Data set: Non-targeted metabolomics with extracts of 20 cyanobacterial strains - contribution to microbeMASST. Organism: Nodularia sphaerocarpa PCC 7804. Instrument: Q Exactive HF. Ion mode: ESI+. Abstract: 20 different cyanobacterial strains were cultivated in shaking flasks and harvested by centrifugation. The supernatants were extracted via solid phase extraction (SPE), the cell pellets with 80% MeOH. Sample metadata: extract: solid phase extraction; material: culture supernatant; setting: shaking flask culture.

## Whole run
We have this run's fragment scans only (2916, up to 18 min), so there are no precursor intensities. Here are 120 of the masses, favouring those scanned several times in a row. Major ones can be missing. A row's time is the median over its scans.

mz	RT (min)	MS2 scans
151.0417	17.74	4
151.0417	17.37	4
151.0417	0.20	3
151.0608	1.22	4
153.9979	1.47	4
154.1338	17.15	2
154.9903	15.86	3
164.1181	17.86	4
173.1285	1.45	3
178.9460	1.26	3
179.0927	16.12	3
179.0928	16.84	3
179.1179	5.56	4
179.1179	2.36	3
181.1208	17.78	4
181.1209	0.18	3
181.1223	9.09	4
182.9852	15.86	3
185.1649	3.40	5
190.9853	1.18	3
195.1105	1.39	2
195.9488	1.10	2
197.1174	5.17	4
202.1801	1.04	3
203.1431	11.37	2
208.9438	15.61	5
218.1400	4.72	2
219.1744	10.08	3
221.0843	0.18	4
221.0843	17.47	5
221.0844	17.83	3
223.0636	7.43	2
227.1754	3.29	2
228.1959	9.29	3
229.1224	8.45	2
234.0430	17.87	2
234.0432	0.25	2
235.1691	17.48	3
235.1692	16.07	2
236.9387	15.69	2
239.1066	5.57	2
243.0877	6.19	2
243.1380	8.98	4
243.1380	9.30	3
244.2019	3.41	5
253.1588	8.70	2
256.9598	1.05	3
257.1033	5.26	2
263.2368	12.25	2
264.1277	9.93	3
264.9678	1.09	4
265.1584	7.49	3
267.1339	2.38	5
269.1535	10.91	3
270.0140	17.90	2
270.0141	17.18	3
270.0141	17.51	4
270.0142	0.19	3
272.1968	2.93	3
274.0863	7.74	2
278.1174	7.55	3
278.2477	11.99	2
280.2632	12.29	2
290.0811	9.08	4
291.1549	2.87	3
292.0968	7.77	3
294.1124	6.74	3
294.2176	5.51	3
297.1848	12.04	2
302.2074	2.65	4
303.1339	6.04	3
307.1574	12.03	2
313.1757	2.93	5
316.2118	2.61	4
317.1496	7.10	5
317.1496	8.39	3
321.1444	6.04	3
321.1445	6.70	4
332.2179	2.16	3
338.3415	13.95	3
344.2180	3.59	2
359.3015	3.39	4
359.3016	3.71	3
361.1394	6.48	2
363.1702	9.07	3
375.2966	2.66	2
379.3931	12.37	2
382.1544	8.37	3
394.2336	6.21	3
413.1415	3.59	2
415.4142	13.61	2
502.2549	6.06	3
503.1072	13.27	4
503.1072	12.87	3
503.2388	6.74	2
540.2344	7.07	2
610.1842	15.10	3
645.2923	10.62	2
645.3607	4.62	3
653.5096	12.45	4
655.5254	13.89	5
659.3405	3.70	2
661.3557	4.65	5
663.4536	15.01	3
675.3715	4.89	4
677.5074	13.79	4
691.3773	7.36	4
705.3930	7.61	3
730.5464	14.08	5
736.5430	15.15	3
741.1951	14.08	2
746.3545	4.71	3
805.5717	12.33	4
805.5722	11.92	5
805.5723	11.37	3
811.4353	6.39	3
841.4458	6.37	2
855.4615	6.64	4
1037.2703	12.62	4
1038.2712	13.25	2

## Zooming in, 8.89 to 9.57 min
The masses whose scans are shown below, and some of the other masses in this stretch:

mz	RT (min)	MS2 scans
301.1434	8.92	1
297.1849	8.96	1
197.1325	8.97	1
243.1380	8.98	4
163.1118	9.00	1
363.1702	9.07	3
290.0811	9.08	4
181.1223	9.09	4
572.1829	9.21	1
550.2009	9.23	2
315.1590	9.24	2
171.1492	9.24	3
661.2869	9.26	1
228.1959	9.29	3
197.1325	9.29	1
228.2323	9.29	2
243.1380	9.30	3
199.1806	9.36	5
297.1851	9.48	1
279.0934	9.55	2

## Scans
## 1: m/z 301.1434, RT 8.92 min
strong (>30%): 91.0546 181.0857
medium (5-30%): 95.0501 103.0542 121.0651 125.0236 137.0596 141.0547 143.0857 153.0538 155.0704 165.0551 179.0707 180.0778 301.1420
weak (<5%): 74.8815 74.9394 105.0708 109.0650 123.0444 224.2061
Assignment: Composition C18H21O4+; not identified further.
Annotated peaks: 91.0546: C7H7+; 95.0501: C6H7O+; 103.0542: C8H7+; 105.0708: C8H9+; 109.0650: C7H9O+; 121.0651: C8H9O+; 123.0444: C7H7O2+; 125.0236: C6H5O3+; 137.0596: C8H9O2+; 141.0547: C7H9O3+; 143.0857: C11H11+; 155.0704: C8H11O3+; 165.0551: C9H9O3+; 179.0707: C10H11O3+; 180.0778: C10H12O3+•; 181.0857: C10H13O3+; 301.1420: C18H21O4+ precursor

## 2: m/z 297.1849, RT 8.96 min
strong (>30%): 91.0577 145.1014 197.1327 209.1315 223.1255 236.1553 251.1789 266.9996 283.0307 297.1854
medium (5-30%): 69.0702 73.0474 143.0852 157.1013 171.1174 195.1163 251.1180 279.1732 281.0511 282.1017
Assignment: Tentative composition C20H25O2+.

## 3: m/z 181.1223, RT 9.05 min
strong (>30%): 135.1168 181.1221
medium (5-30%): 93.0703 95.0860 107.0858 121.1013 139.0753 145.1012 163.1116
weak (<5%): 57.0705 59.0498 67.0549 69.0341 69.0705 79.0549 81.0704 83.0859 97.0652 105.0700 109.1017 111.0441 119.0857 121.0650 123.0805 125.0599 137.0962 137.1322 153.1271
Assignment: C11H16O2, seen as [M+H]+. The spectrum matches Dihydroactinidiolide, CC1(C)CCCC2(C)OC(=O)C=C12 (MSI level 2).
Annotated peaks: 57.0705: C4H9+; 59.0498: C3H7O+; 67.0549: C5H7+; 69.0341: C4H5O+; 69.0705: C5H9+; 79.0549: C6H7+; 81.0704: C6H9+; 83.0859: C6H11+ loss of C5H6O2; 93.0703: C7H9+ loss of C4H8O2; 95.0860: C7H11+ loss of C4H6O2; 97.0652: C6H9O+ loss of C5H8O; 105.0700: C8H9+ loss of C3H8O2; 107.0858: C8H11+ loss of C3H6O2; 109.1017: C8H13+ loss of C3H4O2; 111.0441: C6H7O2+ loss of C5H10; 119.0857: C9H11+ loss of C2H6O2; 121.0650: C8H9O+ loss of C3H8O; 121.1013: C9H13+ loss of C2H4O2; 123.0805: C8H11O+ loss of C3H6O; 125.0599: C7H9O2+ loss of C4H8; 135.1168: C10H15+ loss of CH2O2; 137.1322: C10H17+ loss of CO2; 139.0753: C8H11O2+ loss of C3H6; 145.1012: C11H13+ loss of 2 H2O; 153.1271: C10H17O+ loss of CO; 163.1116: C11H15O+ loss of H2O; 181.1221: C11H17O2+ precursor

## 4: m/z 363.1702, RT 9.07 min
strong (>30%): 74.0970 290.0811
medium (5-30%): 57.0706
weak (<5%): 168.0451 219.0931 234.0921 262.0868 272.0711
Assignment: C22H23N2O3+; most likely C22H22N2O3 as [M+H]+. No structure assigned.
Annotated peaks: 57.0706: C4H9+; 74.0970: C4H12N+; 290.0811: C18H12NO3+ loss of C4H11N

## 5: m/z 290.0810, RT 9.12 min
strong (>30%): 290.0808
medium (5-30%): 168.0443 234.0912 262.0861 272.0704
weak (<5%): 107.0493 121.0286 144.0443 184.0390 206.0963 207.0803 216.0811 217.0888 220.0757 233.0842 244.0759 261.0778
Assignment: Composition C18H12NO3+; not identified further.
Annotated peaks: 121.0286: C7H5O2+; 144.0443: C9H6NO+; 168.0443: C11H6NO+; 184.0390: C11H6NO2+; 206.0963: C15H12N+ loss of C3O3; 216.0811: C16H10N+ loss of C2H2O3; 234.0912: C16H12NO+ loss of C2O2; 244.0759: C17H10NO+ loss of CH2O2; 262.0861: C17H12NO2+ loss of CO; 272.0704: C18H10NO2+ loss of H2O; 290.0808: C18H12NO3+ precursor

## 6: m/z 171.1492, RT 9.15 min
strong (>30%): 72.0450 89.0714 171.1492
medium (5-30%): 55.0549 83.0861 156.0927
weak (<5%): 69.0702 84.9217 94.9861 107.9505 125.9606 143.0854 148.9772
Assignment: C9H19N2O+; most likely C9H18N2O as [M+H]+. No structure assigned.
Annotated peaks: 55.0549: C4H7+; 72.0450: C3H6NO+ loss of C6H13N; 83.0861: C6H11+ loss of C3H8N2O; 89.0714: C3H9N2O+ loss of C6H10; 171.1492: C9H19N2O+ precursor
Candidates for C9H18N2O [M+H]+, with the chance of each: 3-Cyclohexyl-1,1-dimethylurea, CN(C)C(=O)NC1CCCCC1 28%; none of these 72%

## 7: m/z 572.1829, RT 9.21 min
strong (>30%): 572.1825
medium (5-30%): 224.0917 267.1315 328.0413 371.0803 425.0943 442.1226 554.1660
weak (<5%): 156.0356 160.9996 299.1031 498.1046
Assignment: Formula candidates: C29H29F3N3O4S+, score 0.54. The first would be C29H28F3N3O4S as [M+H]+. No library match.

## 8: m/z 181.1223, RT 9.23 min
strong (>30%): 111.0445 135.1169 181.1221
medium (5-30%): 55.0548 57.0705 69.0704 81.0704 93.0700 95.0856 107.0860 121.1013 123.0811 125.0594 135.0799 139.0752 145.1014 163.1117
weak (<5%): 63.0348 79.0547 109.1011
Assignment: C11H17O2+; most likely C11H16O2 as [M+H]+. No structure assigned.
Annotated peaks: 55.0548: C4H7+; 57.0705: C4H9+; 69.0704: C5H9+; 79.0547: C6H7+; 81.0704: C6H9+; 93.0700: C7H9+ loss of C4H8O2; 95.0856: C7H11+ loss of C4H6O2; 107.0860: C8H11+ loss of C3H6O2; 109.1011: C8H13+ loss of C3H4O2; 111.0445: C6H7O2+ loss of C5H10; 121.1013: C9H13+ loss of C2H4O2; 123.0811: C8H11O+ loss of C3H6O; 125.0594: C7H9O2+ loss of C4H8; 135.0799: C9H11O+ loss of C2H6O; 135.1169: C10H15+ loss of CH2O2; 139.0752: C8H11O2+ loss of C3H6; 145.1014: C11H13+ loss of 2 H2O; 163.1117: C11H15O+ loss of H2O; 181.1221: C11H17O2+ precursor

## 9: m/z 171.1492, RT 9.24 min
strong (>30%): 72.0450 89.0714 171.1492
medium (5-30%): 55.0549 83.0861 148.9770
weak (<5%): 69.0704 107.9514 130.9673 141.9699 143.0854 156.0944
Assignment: C9H19N2O+; most likely C9H18N2O as [M+H]+. No structure assigned.
Annotated peaks: 55.0549: C4H7+; 72.0450: C3H6NO+ loss of C6H13N; 83.0861: C6H11+ loss of C3H8N2O; 89.0714: C3H9N2O+ loss of C6H10; 171.1492: C9H19N2O+ precursor
Candidates for C9H18N2O [M+H]+, with the chance of each: 3-Cyclohexyl-1,1-dimethylurea, CN(C)C(=O)NC1CCCCC1 28%; none of these 72%

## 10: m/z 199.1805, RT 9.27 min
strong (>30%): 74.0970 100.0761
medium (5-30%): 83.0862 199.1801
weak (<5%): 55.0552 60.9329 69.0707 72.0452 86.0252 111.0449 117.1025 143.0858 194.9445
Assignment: C11H23N2O+; most likely C11H22N2O as [M+H]+. No structure assigned. Likely class: Organic carbonic acids and derivatives.
Annotated peaks: 72.0452: C3H6NO+; 74.0970: C4H12N+; 83.0862: C6H11+; 100.0761: C5H10NO+ loss of C6H13N; 199.1801: C11H23N2O+ precursor
Candidates for C11H22N2O [M+H]+, with the chance of each: 3-cyclohexyl-1,1-diethylurea, CCN(CC)C(=O)NC1CCCCC1 20%; none of these 80%

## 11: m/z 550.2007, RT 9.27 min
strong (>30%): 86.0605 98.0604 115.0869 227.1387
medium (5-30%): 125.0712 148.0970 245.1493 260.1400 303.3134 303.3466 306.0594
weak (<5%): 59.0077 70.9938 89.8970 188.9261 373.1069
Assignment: Fragments with one fitting formula: 148.0970 C6H14NO3+, 125.0712 C6H9N2O+, 115.0869 C5H11N2O+, 98.0604 C5H8NO+, 86.0605 C4H8NO+. No confident formula. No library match.

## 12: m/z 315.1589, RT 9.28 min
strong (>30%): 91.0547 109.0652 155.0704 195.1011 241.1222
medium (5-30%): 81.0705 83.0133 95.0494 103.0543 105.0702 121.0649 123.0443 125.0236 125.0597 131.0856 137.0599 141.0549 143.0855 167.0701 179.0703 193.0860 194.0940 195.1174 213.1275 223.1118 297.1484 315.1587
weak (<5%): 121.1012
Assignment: C19H23O4+; most likely C19H22O4 as [M+H]+. No structure assigned.
Annotated peaks: 81.0705: C6H9+; 83.0133: C4H3O2+; 91.0547: C7H7+; 95.0494: C6H7O+; 103.0543: C8H7+; 105.0702: C8H9+; 109.0652: C7H9O+; 121.0649: C8H9O+; 121.1012: C9H13+; 123.0443: C7H7O2+; 125.0236: C6H5O3+; 125.0597: C7H9O2+; 131.0856: C10H11+; 137.0599: C8H9O2+; 141.0549: C7H9O3+; 143.0855: C11H11+; 155.0704: C8H11O3+; 167.0701: C9H11O3+; 179.0703: C10H11O3+; 193.0860: C11H13O3+; 194.0940: C11H14O3+•; 195.1011: C11H15O3+; 195.1174: C15H15+; 213.1275: C15H17O+; 223.1118: C16H15O+ loss of C3H8O3; 241.1222: C16H17O2+ loss of C3H6O2; 297.1484: C19H21O3+ loss of H2O; 315.1587: C19H23O4+ precursor

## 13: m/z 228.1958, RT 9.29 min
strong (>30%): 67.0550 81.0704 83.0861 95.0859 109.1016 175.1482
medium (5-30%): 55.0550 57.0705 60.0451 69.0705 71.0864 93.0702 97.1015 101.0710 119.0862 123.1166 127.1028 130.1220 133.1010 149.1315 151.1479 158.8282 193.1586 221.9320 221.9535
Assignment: Composition C13H26NO2+; not identified further.
Annotated peaks: 55.0550: C4H7+; 57.0705: C4H9+; 60.0451: C2H6NO+; 67.0550: C5H7+; 69.0705: C5H9+; 71.0864: C5H11+; 81.0704: C6H9+; 83.0861: C6H11+; 93.0702: C7H9+; 95.0859: C7H11+; 97.1015: C7H13+; 109.1016: C8H13+; 119.0862: C9H11+; 123.1166: C9H15+; 130.1220: C7H16NO+ loss of C6H10O; 133.1010: C10H13+; 151.1479: C11H19+ loss of C2H7NO2; 175.1482: C13H19+ loss of 2 H2O + NH3; 193.1586: C13H21O+ loss of H2O + NH3

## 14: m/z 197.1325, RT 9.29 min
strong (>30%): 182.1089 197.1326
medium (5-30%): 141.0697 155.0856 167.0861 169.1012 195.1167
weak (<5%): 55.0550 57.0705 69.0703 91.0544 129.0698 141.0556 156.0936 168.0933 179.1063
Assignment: Composition C15H17+; not identified further.
Annotated peaks: 55.0550: C4H7+; 57.0705: C4H9+; 69.0703: C5H9+; 91.0544: C7H7+; 129.0698: C10H9+ loss of C5H8; 141.0697: C11H9+ loss of C4H8; 155.0856: C12H11+ loss of C3H6; 156.0936: C12H12+•; 167.0861: C13H11+ loss of C2H6; 169.1012: C13H13+ loss of C2H4; 182.1089: C14H14+•; 197.1326: C15H17+ precursor

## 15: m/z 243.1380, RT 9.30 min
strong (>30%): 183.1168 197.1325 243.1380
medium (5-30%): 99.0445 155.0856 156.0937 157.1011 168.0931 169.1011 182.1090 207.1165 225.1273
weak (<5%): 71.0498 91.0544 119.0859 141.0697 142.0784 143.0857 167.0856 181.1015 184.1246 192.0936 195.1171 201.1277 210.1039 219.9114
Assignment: Composition C16H19O2+; not identified further.
Annotated peaks: 71.0498: C4H7O+; 99.0445: C5H7O2+; 155.0856: C12H11+ loss of C4H8O2; 157.1011: C12H13+ loss of C4H6O2; 169.1011: C13H13+ loss of C3H6O2; 182.1090: C14H14+•; 183.1168: C14H15+ loss of C2H4O2; 197.1325: C15H17+ loss of CH2O2; 207.1165: C16H15+ loss of 2 H2O; 225.1273: C16H17O+ loss of H2O; 243.1380: C16H19O2+ precursor

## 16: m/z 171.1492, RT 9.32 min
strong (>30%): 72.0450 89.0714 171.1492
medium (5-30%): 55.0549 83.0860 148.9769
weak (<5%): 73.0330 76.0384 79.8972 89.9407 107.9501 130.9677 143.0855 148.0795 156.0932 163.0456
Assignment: C9H19N2O+; most likely C9H18N2O as [M+H]+. No structure assigned.
Annotated peaks: 55.0549: C4H7+; 72.0450: C3H6NO+ loss of C6H13N; 83.0860: C6H11+ loss of C3H8N2O; 89.0714: C3H9N2O+ loss of C6H10; 171.1492: C9H19N2O+ precursor
Candidates for C9H18N2O [M+H]+, with the chance of each: 3-Cyclohexyl-1,1-dimethylurea, CN(C)C(=O)NC1CCCCC1 28%; none of these 72%

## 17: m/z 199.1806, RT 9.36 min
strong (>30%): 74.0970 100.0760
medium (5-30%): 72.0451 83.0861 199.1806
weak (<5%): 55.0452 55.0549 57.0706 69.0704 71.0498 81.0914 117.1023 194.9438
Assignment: C11H23N2O+; most likely C11H22N2O as [M+H]+. No structure assigned. Likely class: Organic carbonic acids and derivatives.
Annotated peaks: 72.0451: C3H6NO+; 74.0970: C4H12N+; 83.0861: C6H11+; 100.0760: C5H10NO+ loss of C6H13N; 199.1806: C11H23N2O+ precursor
Candidates for C11H22N2O [M+H]+, with the chance of each: 3-cyclohexyl-1,1-diethylurea, CCN(CC)C(=O)NC1CCCCC1 20%; none of these 80%

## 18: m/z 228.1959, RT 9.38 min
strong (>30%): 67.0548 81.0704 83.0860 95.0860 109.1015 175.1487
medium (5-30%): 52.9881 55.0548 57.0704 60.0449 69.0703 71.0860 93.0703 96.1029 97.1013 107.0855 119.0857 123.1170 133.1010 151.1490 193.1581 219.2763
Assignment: Composition C13H26NO2+; not identified further.
Annotated peaks: 55.0548: C4H7+; 57.0704: C4H9+; 60.0449: C2H6NO+; 67.0548: C5H7+; 69.0703: C5H9+; 71.0860: C5H11+; 81.0704: C6H9+; 83.0860: C6H11+; 93.0703: C7H9+; 95.0860: C7H11+; 97.1013: C7H13+; 107.0855: C8H11+; 109.1015: C8H13+; 119.0857: C9H11+; 123.1170: C9H15+; 133.1010: C10H13+; 151.1490: C11H19+ loss of C2H7NO2; 175.1487: C13H19+ loss of 2 H2O + NH3

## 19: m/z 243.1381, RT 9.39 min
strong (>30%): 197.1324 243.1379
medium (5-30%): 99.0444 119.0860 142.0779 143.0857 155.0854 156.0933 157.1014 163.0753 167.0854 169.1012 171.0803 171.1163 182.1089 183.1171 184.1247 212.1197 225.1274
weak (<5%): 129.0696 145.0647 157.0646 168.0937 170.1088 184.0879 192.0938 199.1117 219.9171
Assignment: Composition C16H19O2+; not identified further.
Annotated peaks: 99.0444: C5H7O2+; 119.0860: C9H11+; 129.0696: C10H9+; 142.0779: C11H10+•; 143.0857: C11H11+; 145.0647: C10H9O+ loss of C6H10O; 155.0854: C12H11+ loss of C4H8O2; 156.0933: C12H12+•; 157.0646: C11H9O+ loss of C5H10O; 157.1014: C12H13+ loss of C4H6O2; 163.0753: C10H11O2+ loss of C6H8; 167.0854: C13H11+ loss of C3H8O2; 169.1012: C13H13+ loss of C3H6O2; 170.1088: C13H14+•; 171.0803: C12H11O+ loss of C4H8O; 171.1163: C13H15+ loss of C3H4O2; 182.1089: C14H14+•; 183.1171: C14H15+ loss of C2H4O2; 184.1247: C14H16+•; 197.1324: C15H17+ loss of CH2O2; 199.1117: C14H15O+ loss of C2H4O; 212.1197: C15H16O+•; 225.1274: C16H17O+ loss of H2O; 243.1379: C16H19O2+ precursor

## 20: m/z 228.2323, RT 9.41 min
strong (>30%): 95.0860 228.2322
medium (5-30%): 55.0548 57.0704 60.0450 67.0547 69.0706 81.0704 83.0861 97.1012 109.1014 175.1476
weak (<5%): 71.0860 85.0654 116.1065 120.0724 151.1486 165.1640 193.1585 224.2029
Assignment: C14H30NO+; most likely C14H29NO as [M+H]+. No structure assigned.
Annotated peaks: 55.0548: C4H7+; 57.0704: C4H9+; 60.0450: C2H6NO+; 67.0547: C5H7+; 69.0706: C5H9+; 71.0860: C5H11+; 81.0704: C6H9+; 83.0861: C6H11+; 85.0654: C5H9O+; 95.0860: C7H11+; 97.1012: C7H13+; 109.1014: C8H13+; 116.1065: C6H14NO+; 151.1486: C11H19+; 165.1640: C12H21+; 228.2322: C14H30NO+ precursor

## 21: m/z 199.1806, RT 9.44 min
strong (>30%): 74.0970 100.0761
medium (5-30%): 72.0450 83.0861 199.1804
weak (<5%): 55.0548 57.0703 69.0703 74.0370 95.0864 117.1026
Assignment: C11H23N2O+; most likely C11H22N2O as [M+H]+. No structure assigned. Likely class: Organic carbonic acids and derivatives.
Annotated peaks: 72.0450: C3H6NO+; 74.0970: C4H12N+; 83.0861: C6H11+; 100.0761: C5H10NO+ loss of C6H13N; 199.1804: C11H23N2O+ precursor
Candidates for C11H22N2O [M+H]+, with the chance of each: 3-cyclohexyl-1,1-diethylurea, CCN(CC)C(=O)NC1CCCCC1 20%; none of these 80%

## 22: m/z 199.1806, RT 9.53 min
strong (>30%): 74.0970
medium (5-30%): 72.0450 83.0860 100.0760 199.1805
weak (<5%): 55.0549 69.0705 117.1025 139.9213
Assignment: C11H23N2O+; most likely C11H22N2O as [M+H]+. No structure assigned.
Annotated peaks: 72.0450: C3H6NO+; 74.0970: C4H12N+; 83.0860: C6H11+; 100.0760: C5H10NO+ loss of C6H13N; 199.1805: C11H23N2O+ precursor
Candidates for C11H22N2O [M+H]+, with the chance of each: 3-cyclohexyl-1,1-diethylurea, CCN(CC)C(=O)NC1CCCCC1 20%; none of these 80%

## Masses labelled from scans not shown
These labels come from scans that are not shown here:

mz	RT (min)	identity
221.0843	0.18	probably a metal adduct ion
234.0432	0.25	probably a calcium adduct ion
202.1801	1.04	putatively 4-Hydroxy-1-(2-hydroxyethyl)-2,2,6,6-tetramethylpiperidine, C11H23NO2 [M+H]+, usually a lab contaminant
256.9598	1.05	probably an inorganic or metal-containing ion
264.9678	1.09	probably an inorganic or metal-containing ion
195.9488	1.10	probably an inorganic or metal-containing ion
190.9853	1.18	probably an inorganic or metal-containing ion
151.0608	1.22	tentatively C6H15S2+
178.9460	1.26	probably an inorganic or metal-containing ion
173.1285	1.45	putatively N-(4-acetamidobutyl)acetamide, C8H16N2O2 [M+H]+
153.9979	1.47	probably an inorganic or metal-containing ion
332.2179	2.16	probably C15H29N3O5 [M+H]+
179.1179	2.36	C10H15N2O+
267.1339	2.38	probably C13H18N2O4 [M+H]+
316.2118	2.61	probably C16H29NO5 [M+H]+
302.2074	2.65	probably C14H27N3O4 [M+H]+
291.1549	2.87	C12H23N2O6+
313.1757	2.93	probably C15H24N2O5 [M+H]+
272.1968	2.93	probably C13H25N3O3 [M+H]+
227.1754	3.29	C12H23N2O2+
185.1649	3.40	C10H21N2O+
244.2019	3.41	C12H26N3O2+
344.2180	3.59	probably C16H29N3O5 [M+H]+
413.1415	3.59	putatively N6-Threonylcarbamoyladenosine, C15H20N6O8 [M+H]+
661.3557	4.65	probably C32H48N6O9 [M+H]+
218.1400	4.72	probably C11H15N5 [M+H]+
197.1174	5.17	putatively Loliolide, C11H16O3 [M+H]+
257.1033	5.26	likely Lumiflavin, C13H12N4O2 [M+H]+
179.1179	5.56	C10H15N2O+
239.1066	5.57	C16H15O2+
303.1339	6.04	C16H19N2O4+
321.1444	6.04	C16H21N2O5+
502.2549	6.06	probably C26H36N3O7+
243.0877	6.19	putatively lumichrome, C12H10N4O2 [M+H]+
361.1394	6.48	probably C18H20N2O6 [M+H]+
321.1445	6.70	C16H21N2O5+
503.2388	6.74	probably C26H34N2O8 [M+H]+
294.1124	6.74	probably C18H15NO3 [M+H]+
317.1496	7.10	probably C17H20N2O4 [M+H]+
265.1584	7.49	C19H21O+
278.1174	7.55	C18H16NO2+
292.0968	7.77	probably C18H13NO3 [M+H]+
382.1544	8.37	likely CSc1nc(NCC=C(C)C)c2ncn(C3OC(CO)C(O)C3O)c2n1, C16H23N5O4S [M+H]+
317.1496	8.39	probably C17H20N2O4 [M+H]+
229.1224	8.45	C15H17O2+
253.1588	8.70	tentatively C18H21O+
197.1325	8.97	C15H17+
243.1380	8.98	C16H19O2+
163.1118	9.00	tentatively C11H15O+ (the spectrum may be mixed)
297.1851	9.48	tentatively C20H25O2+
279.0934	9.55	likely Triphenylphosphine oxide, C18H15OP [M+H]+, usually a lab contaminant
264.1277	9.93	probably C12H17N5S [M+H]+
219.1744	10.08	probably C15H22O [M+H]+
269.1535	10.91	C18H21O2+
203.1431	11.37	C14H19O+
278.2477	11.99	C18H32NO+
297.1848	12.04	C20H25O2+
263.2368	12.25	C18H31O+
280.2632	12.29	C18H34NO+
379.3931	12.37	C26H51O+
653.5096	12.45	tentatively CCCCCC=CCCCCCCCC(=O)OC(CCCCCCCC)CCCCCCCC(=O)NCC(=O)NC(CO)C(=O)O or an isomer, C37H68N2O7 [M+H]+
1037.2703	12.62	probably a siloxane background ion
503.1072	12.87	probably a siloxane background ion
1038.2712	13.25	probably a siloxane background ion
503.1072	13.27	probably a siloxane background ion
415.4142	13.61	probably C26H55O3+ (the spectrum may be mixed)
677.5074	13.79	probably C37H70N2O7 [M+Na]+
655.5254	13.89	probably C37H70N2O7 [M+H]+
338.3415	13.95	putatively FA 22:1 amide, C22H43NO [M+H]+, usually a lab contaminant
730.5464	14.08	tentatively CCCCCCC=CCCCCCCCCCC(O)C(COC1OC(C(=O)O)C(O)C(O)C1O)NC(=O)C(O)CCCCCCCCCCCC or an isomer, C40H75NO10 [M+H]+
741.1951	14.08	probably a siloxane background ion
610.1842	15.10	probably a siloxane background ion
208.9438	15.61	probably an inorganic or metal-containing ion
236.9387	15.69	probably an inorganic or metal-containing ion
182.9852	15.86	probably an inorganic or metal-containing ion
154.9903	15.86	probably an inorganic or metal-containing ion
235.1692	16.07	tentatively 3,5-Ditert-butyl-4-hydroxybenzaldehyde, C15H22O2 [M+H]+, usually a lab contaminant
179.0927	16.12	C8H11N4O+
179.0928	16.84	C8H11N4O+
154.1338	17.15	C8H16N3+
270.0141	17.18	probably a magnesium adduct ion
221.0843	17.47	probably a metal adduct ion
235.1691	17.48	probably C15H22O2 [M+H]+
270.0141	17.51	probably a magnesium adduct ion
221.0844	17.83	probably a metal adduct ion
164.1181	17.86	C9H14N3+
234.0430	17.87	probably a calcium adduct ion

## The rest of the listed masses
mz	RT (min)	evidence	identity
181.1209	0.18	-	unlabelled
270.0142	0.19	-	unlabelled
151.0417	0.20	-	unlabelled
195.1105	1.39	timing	probably [M+Na]+ of the molecule that gives 173.1285 (putatively N-(4-acetamidobutyl)acetamide)
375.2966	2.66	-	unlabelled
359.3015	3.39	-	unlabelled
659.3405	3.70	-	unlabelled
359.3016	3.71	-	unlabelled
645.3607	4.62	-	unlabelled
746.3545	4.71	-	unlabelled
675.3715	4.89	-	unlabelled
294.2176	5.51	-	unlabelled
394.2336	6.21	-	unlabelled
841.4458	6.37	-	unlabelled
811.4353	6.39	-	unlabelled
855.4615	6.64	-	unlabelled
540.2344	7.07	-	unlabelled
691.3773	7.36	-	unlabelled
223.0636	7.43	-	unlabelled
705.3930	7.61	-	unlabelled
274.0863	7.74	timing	probably [M+H-H2O]+ of the molecule that gives 292.0968 (C18H13NO3)
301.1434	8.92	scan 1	C18H21O4+
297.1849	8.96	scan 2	tentatively C20H25O2+
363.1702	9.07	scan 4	probably C22H22N2O3 [M+H]+
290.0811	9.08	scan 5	C18H12NO3+
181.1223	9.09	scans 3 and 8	putatively Dihydroactinidiolide, C11H16O2 [M+H]+
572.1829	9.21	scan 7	unlabelled
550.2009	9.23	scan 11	unlabelled
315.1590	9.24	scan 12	probably C19H22O4 [M+H]+
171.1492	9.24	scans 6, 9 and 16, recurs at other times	probably C9H18N2O [M+H]+ (perhaps background, or a peak's tail)
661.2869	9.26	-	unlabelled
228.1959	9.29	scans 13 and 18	C13H26NO2+
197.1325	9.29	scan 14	C15H17+
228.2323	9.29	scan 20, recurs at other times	probably C14H29NO [M+H]+ (perhaps background, or a peak's tail)
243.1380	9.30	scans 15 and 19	C16H19O2+
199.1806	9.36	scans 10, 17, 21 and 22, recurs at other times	probably C11H22N2O [M+H]+ (perhaps background, or a peak's tail)
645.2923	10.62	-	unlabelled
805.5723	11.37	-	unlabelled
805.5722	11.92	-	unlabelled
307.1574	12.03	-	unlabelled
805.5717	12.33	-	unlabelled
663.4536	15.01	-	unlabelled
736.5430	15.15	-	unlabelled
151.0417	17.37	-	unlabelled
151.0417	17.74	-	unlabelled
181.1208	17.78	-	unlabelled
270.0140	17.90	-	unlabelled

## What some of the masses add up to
- At 1.45 min, 2 masses probably come from one molecule, putatively N-(4-acetamidobutyl)acetamide (C8H16N2O2): 173.1285 [M+H]+ and 195.1105 [M+Na]+.
- At 7.77 min, 2 masses probably come from one molecule, C18H13NO3: 292.0968 [M+H]+ and 274.0863 [M+H-H2O]+.